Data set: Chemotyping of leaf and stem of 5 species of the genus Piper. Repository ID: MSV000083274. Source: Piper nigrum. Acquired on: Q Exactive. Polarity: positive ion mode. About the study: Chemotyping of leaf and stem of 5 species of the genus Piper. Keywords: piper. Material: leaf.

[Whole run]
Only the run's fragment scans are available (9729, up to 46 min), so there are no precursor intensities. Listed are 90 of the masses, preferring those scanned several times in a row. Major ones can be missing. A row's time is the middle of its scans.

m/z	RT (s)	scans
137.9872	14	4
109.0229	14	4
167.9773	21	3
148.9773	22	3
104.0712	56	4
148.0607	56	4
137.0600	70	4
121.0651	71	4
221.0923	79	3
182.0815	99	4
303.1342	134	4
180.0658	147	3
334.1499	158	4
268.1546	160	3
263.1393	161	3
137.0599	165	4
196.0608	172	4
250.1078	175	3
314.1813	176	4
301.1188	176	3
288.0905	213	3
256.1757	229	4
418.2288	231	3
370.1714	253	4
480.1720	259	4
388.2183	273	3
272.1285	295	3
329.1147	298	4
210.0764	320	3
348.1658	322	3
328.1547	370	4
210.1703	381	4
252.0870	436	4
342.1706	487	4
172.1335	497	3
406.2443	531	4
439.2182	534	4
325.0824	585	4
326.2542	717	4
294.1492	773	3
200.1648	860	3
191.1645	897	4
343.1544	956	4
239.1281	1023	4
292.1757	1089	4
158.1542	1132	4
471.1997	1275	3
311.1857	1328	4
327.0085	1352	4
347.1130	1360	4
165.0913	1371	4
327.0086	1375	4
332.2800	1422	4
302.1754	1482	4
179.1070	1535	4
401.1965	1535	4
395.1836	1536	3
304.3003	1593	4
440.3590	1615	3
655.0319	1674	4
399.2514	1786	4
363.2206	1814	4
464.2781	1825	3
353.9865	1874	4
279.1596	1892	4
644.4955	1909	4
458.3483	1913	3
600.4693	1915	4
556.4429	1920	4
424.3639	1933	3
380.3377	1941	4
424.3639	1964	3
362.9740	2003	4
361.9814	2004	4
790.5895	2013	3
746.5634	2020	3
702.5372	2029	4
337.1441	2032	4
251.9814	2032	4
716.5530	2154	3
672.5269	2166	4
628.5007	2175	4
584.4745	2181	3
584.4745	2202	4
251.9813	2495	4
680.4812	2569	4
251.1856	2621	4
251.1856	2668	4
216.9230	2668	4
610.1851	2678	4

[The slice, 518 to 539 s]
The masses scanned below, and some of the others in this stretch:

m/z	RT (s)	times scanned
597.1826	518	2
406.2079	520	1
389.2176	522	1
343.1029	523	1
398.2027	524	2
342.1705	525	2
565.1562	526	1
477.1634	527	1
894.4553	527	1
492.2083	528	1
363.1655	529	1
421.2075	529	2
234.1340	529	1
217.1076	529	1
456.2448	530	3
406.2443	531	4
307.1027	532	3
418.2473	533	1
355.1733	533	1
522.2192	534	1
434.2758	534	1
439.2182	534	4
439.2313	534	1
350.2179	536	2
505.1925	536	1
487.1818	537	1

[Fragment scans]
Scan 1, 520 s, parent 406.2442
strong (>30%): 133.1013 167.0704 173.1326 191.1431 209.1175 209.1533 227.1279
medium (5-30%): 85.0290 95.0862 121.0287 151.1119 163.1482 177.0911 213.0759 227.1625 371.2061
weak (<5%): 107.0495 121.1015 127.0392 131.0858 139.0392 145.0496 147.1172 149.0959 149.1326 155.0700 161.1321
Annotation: Likely formula C19H32O8 ([M+NH4]+, ion C19H36NO8+). Estimated probability 0.98.
Peak assignments: m/z 371.2061 C19H31O7+ (loss of H2O + NH3); m/z 227.1279 C12H19O4+; m/z 213.0759 C10H13O5+; m/z 209.1533 C13H21O2+; m/z 209.1175 C12H17O3+; m/z 191.1431 C13H19O+; m/z 177.0911 C11H13O2+; m/z 173.1326 C13H17+; m/z 167.0704 C9H11O3+; m/z 163.1482 C12H19+; m/z 151.1119 C10H15O+; m/z 145.0496 C6H9O4+; m/z 133.1013 C10H13+; m/z 121.0287 C7H5O2+; m/z 95.0862 C7H11+; m/z 85.0290 C4H5O2+

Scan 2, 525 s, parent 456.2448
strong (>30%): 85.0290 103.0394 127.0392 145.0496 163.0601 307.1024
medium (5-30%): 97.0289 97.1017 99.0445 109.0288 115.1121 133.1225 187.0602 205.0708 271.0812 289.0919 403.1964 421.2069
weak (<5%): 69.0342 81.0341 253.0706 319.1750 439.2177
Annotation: Likely formula C19H34O11 ([M+NH4]+, ion C19H38NO11+). Estimated probability 0.99. Class: Saccharolipids.
Peak assignments: m/z 421.2069 C19H33O10+ (loss of H2O + NH3); m/z 403.1964 C19H31O9+ (loss of 2 H2O + NH3); m/z 205.0708 C8H13O6+; m/z 187.0602 C8H11O5+; m/z 163.0601 C6H11O5+; m/z 145.0496 C6H9O4+; m/z 133.1225 C7H17O2+; m/z 127.0392 C6H7O3+; m/z 115.1121 C7H15O+; m/z 109.0288 C6H5O2+; m/z 103.0394 C4H7O3+; m/z 99.0445 C5H7O2+; m/z 97.1017 C7H13+; m/z 97.0289 C5H5O2+; m/z 85.0290 C4H5O2+

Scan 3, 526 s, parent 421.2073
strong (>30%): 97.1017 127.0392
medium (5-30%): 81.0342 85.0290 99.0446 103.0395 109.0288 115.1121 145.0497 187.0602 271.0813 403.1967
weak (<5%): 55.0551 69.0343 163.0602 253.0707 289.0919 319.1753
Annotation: Comes out with scan 2, and the two masses fit one molecule, C19H34O11, as [M+NH4]+ there and [M+H-H2O]+ here. That would make the ion C19H33O10+.
Peak assignments: m/z 403.1967 C19H31O9+ (loss of H2O); m/z 319.1753 C15H27O7+; m/z 187.0602 C8H11O5+; m/z 145.0497 C6H9O4+; m/z 127.0392 C6H7O3+; m/z 115.1121 C7H15O+; m/z 109.0288 C6H5O2+; m/z 103.0395 C4H7O3+; m/z 99.0446 C5H7O2+; m/z 97.1017 C7H13+; m/z 85.0290 C4H5O2+; m/z 81.0342 C5H5O+; m/z 55.0551 C4H7+

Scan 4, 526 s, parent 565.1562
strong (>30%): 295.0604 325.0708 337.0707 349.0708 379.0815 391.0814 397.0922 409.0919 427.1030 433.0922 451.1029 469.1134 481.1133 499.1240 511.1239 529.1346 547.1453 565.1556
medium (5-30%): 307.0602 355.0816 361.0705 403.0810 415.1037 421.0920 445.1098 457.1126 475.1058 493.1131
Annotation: The ion is C26H29O14+. Estimated probability 1.00. Class: Flavonoids.
Peak assignments: m/z 565.1556 C26H29O14+ (precursor); m/z 547.1453 C26H27O13+ (loss of H2O); m/z 529.1346 C26H25O12+ (loss of 2 H2O); m/z 511.1239 C26H23O11+ (loss of 3 H2O); m/z 499.1240 C25H23O11+; m/z 493.1131 C26H21O10+; m/z 481.1133 C25H21O10+; m/z 469.1134 C24H21O10+; m/z 457.1126 C23H21O10+; m/z 451.1029 C24H19O9+; m/z 433.0922 C24H17O8+; m/z 427.1030 C22H19O9+; m/z 421.0920 C23H17O8+; m/z 415.1037 C21H19O9+; m/z 403.0810 C23H15O7+; m/z 397.0922 C21H17O8+; m/z 355.0816 C19H15O7+; m/z 337.0707 C19H13O6+; m/z 325.0708 C18H13O6+; m/z 307.0602 C18H11O5+; m/z 295.0604 C17H11O5+

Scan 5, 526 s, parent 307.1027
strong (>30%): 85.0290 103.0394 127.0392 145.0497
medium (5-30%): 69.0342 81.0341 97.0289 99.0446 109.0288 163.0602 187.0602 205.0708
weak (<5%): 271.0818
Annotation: The ion is C12H19O9+. Estimated probability 1.00.
Peak assignments: m/z 205.0708 C8H13O6+; m/z 187.0602 C8H11O5+; m/z 163.0602 C6H11O5+; m/z 145.0497 C6H9O4+; m/z 127.0392 C6H7O3+; m/z 109.0288 C6H5O2+; m/z 103.0394 C4H7O3+; m/z 99.0446 C5H7O2+; m/z 97.0289 C5H5O2+; m/z 85.0290 C4H5O2+; m/z 81.0341 C5H5O+; m/z 69.0342 C4H5O+

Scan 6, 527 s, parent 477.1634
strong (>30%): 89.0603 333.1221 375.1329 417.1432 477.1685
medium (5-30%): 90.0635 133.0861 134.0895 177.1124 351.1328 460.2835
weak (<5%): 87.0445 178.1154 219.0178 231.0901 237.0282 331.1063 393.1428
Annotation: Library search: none. Formula: undetermined. Mass differences fit C2H4O2 to 417.1432. Small ions: 133.0861 C6H13O3+, 89.0603 C4H9O2+.

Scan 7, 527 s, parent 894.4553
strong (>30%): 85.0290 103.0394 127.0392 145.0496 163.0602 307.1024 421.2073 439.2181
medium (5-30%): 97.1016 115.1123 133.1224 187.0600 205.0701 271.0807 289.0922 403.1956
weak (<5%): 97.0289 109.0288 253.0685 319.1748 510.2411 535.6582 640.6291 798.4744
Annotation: Comes out with scan 2, and the two masses fit one molecule, C19H34O11, as [M+NH4]+ there and [2M+NH4]+ here. So this ion is probably C38H72NO22+.
Peak assignments: m/z 439.2181 C19H35O11+; m/z 421.2073 C19H33O10+; m/z 307.1024 C12H19O9+; m/z 289.0922 C12H17O8+; m/z 187.0600 C8H11O5+; m/z 163.0602 C6H11O5+; m/z 145.0496 C6H9O4+; m/z 133.1224 C7H17O2+; m/z 127.0392 C6H7O3+; m/z 115.1123 C7H15O+; m/z 109.0288 C6H5O2+; m/z 103.0394 C4H7O3+; m/z 97.1016 C7H13+; m/z 85.0290 C4H5O2+

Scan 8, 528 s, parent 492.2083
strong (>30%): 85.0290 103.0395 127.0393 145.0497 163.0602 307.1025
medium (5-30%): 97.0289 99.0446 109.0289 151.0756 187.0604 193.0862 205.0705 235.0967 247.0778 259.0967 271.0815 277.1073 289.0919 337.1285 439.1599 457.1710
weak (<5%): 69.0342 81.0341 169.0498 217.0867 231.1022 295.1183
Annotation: Likely formula C21H30O12 ([M+NH4]+, ion C21H34NO12+). Estimated probability 0.98.
Peak assignments: m/z 457.1710 C21H29O11+ (loss of H2O + NH3); m/z 439.1599 C21H27O10+ (loss of 2 H2O + NH3); m/z 307.1025 C12H19O9+; m/z 289.0919 C12H17O8+; m/z 271.0815 C12H15O7+; m/z 259.0967 C15H15O4+; m/z 235.0967 C13H15O4+; m/z 205.0705 C8H13O6+; m/z 193.0862 C11H13O3+; m/z 187.0604 C8H11O5+; m/z 163.0602 C6H11O5+; m/z 151.0756 C9H11O2+; m/z 145.0497 C6H9O4+; m/z 127.0393 C6H7O3+; m/z 109.0289 C6H5O2+; m/z 103.0395 C4H7O3+; m/z 99.0446 C5H7O2+; m/z 97.0289 C5H5O2+; m/z 85.0290 C4H5O2+

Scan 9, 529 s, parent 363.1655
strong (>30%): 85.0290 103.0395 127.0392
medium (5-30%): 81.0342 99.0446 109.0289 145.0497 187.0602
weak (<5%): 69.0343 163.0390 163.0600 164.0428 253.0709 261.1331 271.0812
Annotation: The ion is C16H27O9+. Estimated probability 1.00.
Peak assignments: m/z 187.0602 C8H11O5+; m/z 145.0497 C6H9O4+; m/z 127.0392 C6H7O3+; m/z 109.0289 C6H5O2+; m/z 103.0395 C4H7O3+; m/z 99.0446 C5H7O2+; m/z 85.0290 C4H5O2+; m/z 81.0342 C5H5O+; m/z 69.0343 C4H5O+

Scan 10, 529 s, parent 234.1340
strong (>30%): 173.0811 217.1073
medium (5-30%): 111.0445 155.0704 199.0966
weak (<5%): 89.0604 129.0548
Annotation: The ion is C10H20NO5+. Estimated probability 1.00.
Peak assignments: m/z 217.1073 C10H17O5+ (loss of NH3); m/z 199.0966 C10H15O4+ (loss of H2O + NH3); m/z 173.0811 C8H13O4+ (loss of C2H7NO); m/z 155.0704 C8H11O3+; m/z 111.0445 C6H7O2+

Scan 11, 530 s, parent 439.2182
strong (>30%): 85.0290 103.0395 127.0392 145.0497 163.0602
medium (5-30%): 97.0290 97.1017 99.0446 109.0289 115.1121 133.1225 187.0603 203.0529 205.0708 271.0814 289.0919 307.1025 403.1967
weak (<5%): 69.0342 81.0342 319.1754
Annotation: Elutes with scan 2, and together they fit one molecule, C19H34O11, as [M+NH4]+ there and [M+H]+ here. So this ion is probably C19H35O11+.
Peak assignments: m/z 403.1967 C19H31O9+ (loss of 2 H2O); m/z 307.1025 C12H19O9+; m/z 205.0708 C8H13O6+; m/z 187.0603 C8H11O5+; m/z 163.0602 C6H11O5+; m/z 145.0497 C6H9O4+; m/z 133.1225 C7H17O2+; m/z 127.0392 C6H7O3+; m/z 115.1121 C7H15O+; m/z 109.0289 C6H5O2+; m/z 103.0395 C4H7O3+; m/z 99.0446 C5H7O2+; m/z 97.1017 C7H13+; m/z 97.0290 C5H5O2+; m/z 85.0290 C4H5O2+

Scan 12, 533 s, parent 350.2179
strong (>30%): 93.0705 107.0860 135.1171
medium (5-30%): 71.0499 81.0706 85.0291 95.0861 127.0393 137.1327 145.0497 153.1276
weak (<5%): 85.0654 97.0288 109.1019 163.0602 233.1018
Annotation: Likely formula C16H28O7 ([M+NH4]+, ion C16H32NO7+). Estimated probability 0.97. Class: Prenol lipids.
Structure candidates for C16H28O7 [M+NH4]+, most likely first: 5% CC(C)C1(OC2OC(CO)C(O)C(O)C2O)CC=C(CO)CC1; 5% CC(C)=CCC(O)C(C)=CCOC1OC(CO)C(O)C(O)C1O; 90% something else
Peak assignments: m/z 163.0602 C6H11O5+; m/z 153.1276 C10H17O+; m/z 145.0497 C6H9O4+; m/z 137.1327 C10H17+; m/z 135.1171 C10H15+; m/z 127.0393 C6H7O3+; m/z 107.0860 C8H11+; m/z 95.0861 C7H11+; m/z 93.0705 C7H9+; m/z 85.0654 C5H9O+; m/z 85.0291 C4H5O2+; m/z 81.0706 C6H9+; m/z 71.0499 C4H7O+

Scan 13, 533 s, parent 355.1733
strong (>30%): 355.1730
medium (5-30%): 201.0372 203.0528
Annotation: Elutes with scan 12, and the two masses fit one molecule, C16H28O7, as [M+NH4]+ there and [M+Na]+ here. The ion is then C16H28NaO7+.
Peak assignments: m/z 355.1730 C16H28NaO7+ (precursor); m/z 203.0528 C6H12NaO6+; m/z 201.0372 C6H10NaO6+

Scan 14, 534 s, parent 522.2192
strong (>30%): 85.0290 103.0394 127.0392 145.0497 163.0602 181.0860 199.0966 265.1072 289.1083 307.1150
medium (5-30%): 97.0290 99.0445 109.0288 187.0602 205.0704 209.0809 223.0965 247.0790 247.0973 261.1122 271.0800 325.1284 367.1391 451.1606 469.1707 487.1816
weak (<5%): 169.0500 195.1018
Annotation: Likely formula C22H32O13 ([M+NH4]+, ion C22H36NO13+). Estimated probability 0.98.
Peak assignments: m/z 487.1816 C22H31O12+ (loss of H2O + NH3); m/z 469.1707 C22H29O11+ (loss of 2 H2O + NH3); m/z 451.1606 C22H27O10+; m/z 325.1284 C16H21O7+; m/z 265.1072 C14H17O5+; m/z 261.1122 C15H17O4+; m/z 247.0973 C14H15O4+; m/z 223.0965 C12H15O4+; m/z 209.0809 C11H13O4+; m/z 205.0704 C8H13O6+; m/z 199.0966 C10H15O4+; m/z 195.1018 C11H15O3+; m/z 187.0602 C8H11O5+; m/z 181.0860 C10H13O3+; m/z 169.0500 C8H9O4+; m/z 163.0602 C6H11O5+; m/z 145.0497 C6H9O4+; m/z 127.0392 C6H7O3+; m/z 109.0288 C6H5O2+; m/z 103.0394 C4H7O3+; m/z 99.0445 C5H7O2+; m/z 97.0290 C5H5O2+; m/z 85.0290 C4H5O2+

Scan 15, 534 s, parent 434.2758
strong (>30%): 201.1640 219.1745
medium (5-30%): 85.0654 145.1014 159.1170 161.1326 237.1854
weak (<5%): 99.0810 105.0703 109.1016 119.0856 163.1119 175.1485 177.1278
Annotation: Likely formula C21H36O8 ([M+NH4]+, ion C21H40NO8+). Estimated probability 0.95. Class: Prenol lipids.
Peak assignments: m/z 237.1854 C15H25O2+; m/z 219.1745 C15H23O+; m/z 201.1640 C15H21+; m/z 177.1278 C12H17O+; m/z 161.1326 C12H17+; m/z 159.1170 C12H15+; m/z 145.1014 C11H13+; m/z 109.1016 C8H13+; m/z 85.0654 C5H9O+

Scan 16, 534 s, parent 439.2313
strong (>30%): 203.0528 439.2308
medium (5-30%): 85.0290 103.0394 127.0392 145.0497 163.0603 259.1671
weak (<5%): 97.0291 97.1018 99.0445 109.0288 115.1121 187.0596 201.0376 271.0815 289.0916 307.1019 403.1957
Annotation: Likely formula C21H36O8 ([M+Na]+, ion C21H36NaO8+). Estimated probability 0.92. Class: Prenol lipids. This ion alone may not settle the call.
Peak assignments: m/z 439.2308 C21H36NaO8+ (precursor); m/z 259.1671 C15H24NaO2+; m/z 203.0528 C6H12NaO6+; m/z 187.0596 C8H11O5+; m/z 163.0603 C6H11O5+; m/z 145.0497 C6H9O4+; m/z 127.0392 C6H7O3+; m/z 115.1121 C7H15O+; m/z 103.0394 C4H7O3+; m/z 97.1018 C7H13+; m/z 85.0290 C4H5O2+

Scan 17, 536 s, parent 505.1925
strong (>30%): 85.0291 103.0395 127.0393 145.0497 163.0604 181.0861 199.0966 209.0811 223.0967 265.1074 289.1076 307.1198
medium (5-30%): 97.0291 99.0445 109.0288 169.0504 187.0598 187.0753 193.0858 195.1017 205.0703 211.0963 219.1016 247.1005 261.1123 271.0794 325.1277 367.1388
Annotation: Appears at about the same time as scan 14, and together they fit one molecule, C22H32O13, as [M+NH4]+ there and [M+H]+ here. So this ion is probably C22H33O13+.
Peak assignments: m/z 367.1388 C18H23O8+; m/z 265.1074 C14H17O5+; m/z 261.1123 C15H17O4+; m/z 223.0967 C12H15O4+; m/z 219.1016 C13H15O3+; m/z 211.0963 C11H15O4+; m/z 209.0811 C11H13O4+; m/z 205.0703 C8H13O6+; m/z 199.0966 C10H15O4+; m/z 195.1017 C11H15O3+; m/z 193.0858 C11H13O3+; m/z 187.0753 C12H11O2+; m/z 187.0598 C8H11O5+; m/z 181.0861 C10H13O3+; m/z 169.0504 C8H9O4+; m/z 163.0604 C6H11O5+; m/z 145.0497 C6H9O4+; m/z 127.0393 C6H7O3+; m/z 109.0288 C6H5O2+; m/z 103.0395 C4H7O3+; m/z 99.0445 C5H7O2+; m/z 97.0291 C5H5O2+; m/z 85.0291 C4H5O2+

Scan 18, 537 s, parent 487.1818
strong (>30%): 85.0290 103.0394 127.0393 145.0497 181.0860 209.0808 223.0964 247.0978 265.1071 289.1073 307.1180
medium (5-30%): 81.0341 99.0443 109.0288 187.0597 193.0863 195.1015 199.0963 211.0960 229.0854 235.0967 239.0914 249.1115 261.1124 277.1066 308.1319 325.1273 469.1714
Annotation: Appears at about the same time as scan 14, and together they fit one molecule, C22H32O13, as [M+NH4]+ there and [M+H-H2O]+ here. That would make the ion C22H31O12+.
Peak assignments: m/z 469.1714 C22H29O11+ (loss of H2O); m/z 307.1180 C16H19O6+; m/z 289.1073 C16H17O5+; m/z 265.1071 C14H17O5+; m/z 261.1124 C15H17O4+; m/z 247.0978 C14H15O4+; m/z 239.0914 C12H15O5+; m/z 235.0967 C13H15O4+; m/z 229.0854 C14H13O3+; m/z 223.0964 C12H15O4+; m/z 211.0960 C11H15O4+; m/z 209.0808 C11H13O4+; m/z 199.0963 C10H15O4+; m/z 195.1015 C11H15O3+; m/z 193.0863 C11H13O3+; m/z 187.0597 C8H11O5+; m/z 181.0860 C10H13O3+; m/z 145.0497 C6H9O4+; m/z 127.0393 C6H7O3+; m/z 109.0288 C6H5O2+; m/z 103.0394 C4H7O3+; m/z 99.0443 C5H7O2+; m/z 85.0290 C4H5O2+; m/z 81.0341 C5H5O+

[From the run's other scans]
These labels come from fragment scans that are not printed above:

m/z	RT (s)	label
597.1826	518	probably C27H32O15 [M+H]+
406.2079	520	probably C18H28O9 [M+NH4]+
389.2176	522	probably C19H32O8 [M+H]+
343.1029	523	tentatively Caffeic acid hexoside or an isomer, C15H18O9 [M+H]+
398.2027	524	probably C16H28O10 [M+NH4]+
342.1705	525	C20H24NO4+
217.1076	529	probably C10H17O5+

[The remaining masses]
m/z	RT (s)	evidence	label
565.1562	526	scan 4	C26H29O14+
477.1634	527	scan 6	unknown
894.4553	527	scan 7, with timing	probably [2M+NH4]+ of the molecule that gives 456.2448 (C19H34O11)
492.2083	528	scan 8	probably C21H30O12 [M+NH4]+
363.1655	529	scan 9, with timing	probably [M+H-H2O]+ of the molecule that gives 398.2027 (C16H28O10)
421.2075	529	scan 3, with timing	probably [M+H-H2O]+ of the molecule that gives 456.2448 (C19H34O11)
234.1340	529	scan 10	C10H20NO5+
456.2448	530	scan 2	probably C19H34O11 [M+NH4]+
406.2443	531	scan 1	probably C19H32O8 [M+NH4]+
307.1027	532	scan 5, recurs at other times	C12H19O9+ (perhaps background, or a peak's tail)
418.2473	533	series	likely a PEG-type polymer or detergent, one of a series 44.026 Da apart in neutral mass
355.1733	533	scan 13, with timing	probably [M+Na]+ of the molecule that gives 350.2179 (C16H28O7)
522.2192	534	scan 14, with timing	probably [M+NH4]+ of the molecule that gives 505.1925 (C22H32O13)
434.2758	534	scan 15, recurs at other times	probably C21H36O8 [M+NH4]+ (perhaps background, or a peak's tail)
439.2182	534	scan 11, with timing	probably [M+H]+ of the molecule that gives 456.2448 (C19H34O11)
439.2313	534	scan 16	probably C21H36O8 [M+Na]+
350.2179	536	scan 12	probably C16H28O7 [M+NH4]+
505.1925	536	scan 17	probably C22H32O13 [M+H]+
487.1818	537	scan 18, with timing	probably [M+H-H2O]+ of the molecule that gives 505.1925 (C22H32O13)

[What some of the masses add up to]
- At 524 s, 2 masses probably come from one molecule, C16H28O10: 398.2027 [M+NH4]+ and 363.1655 [M+H-H2O]+.
- At 530 s, 4 masses probably come from one molecule, C19H34O11: 456.2448 [M+NH4]+, 439.2182 [M+H]+, 421.2075 [M+H-H2O]+ and 894.4553 [2M+NH4]+.
- At 536 s, 2 masses probably come from one molecule, C16H28O7: 350.2179 [M+NH4]+ and 355.1733 [M+Na]+.
- At 536 s, 3 masses probably come from one molecule, C22H32O13: 505.1925 [M+H]+, 522.2192 [M+NH4]+ and 487.1818 [M+H-H2O]+.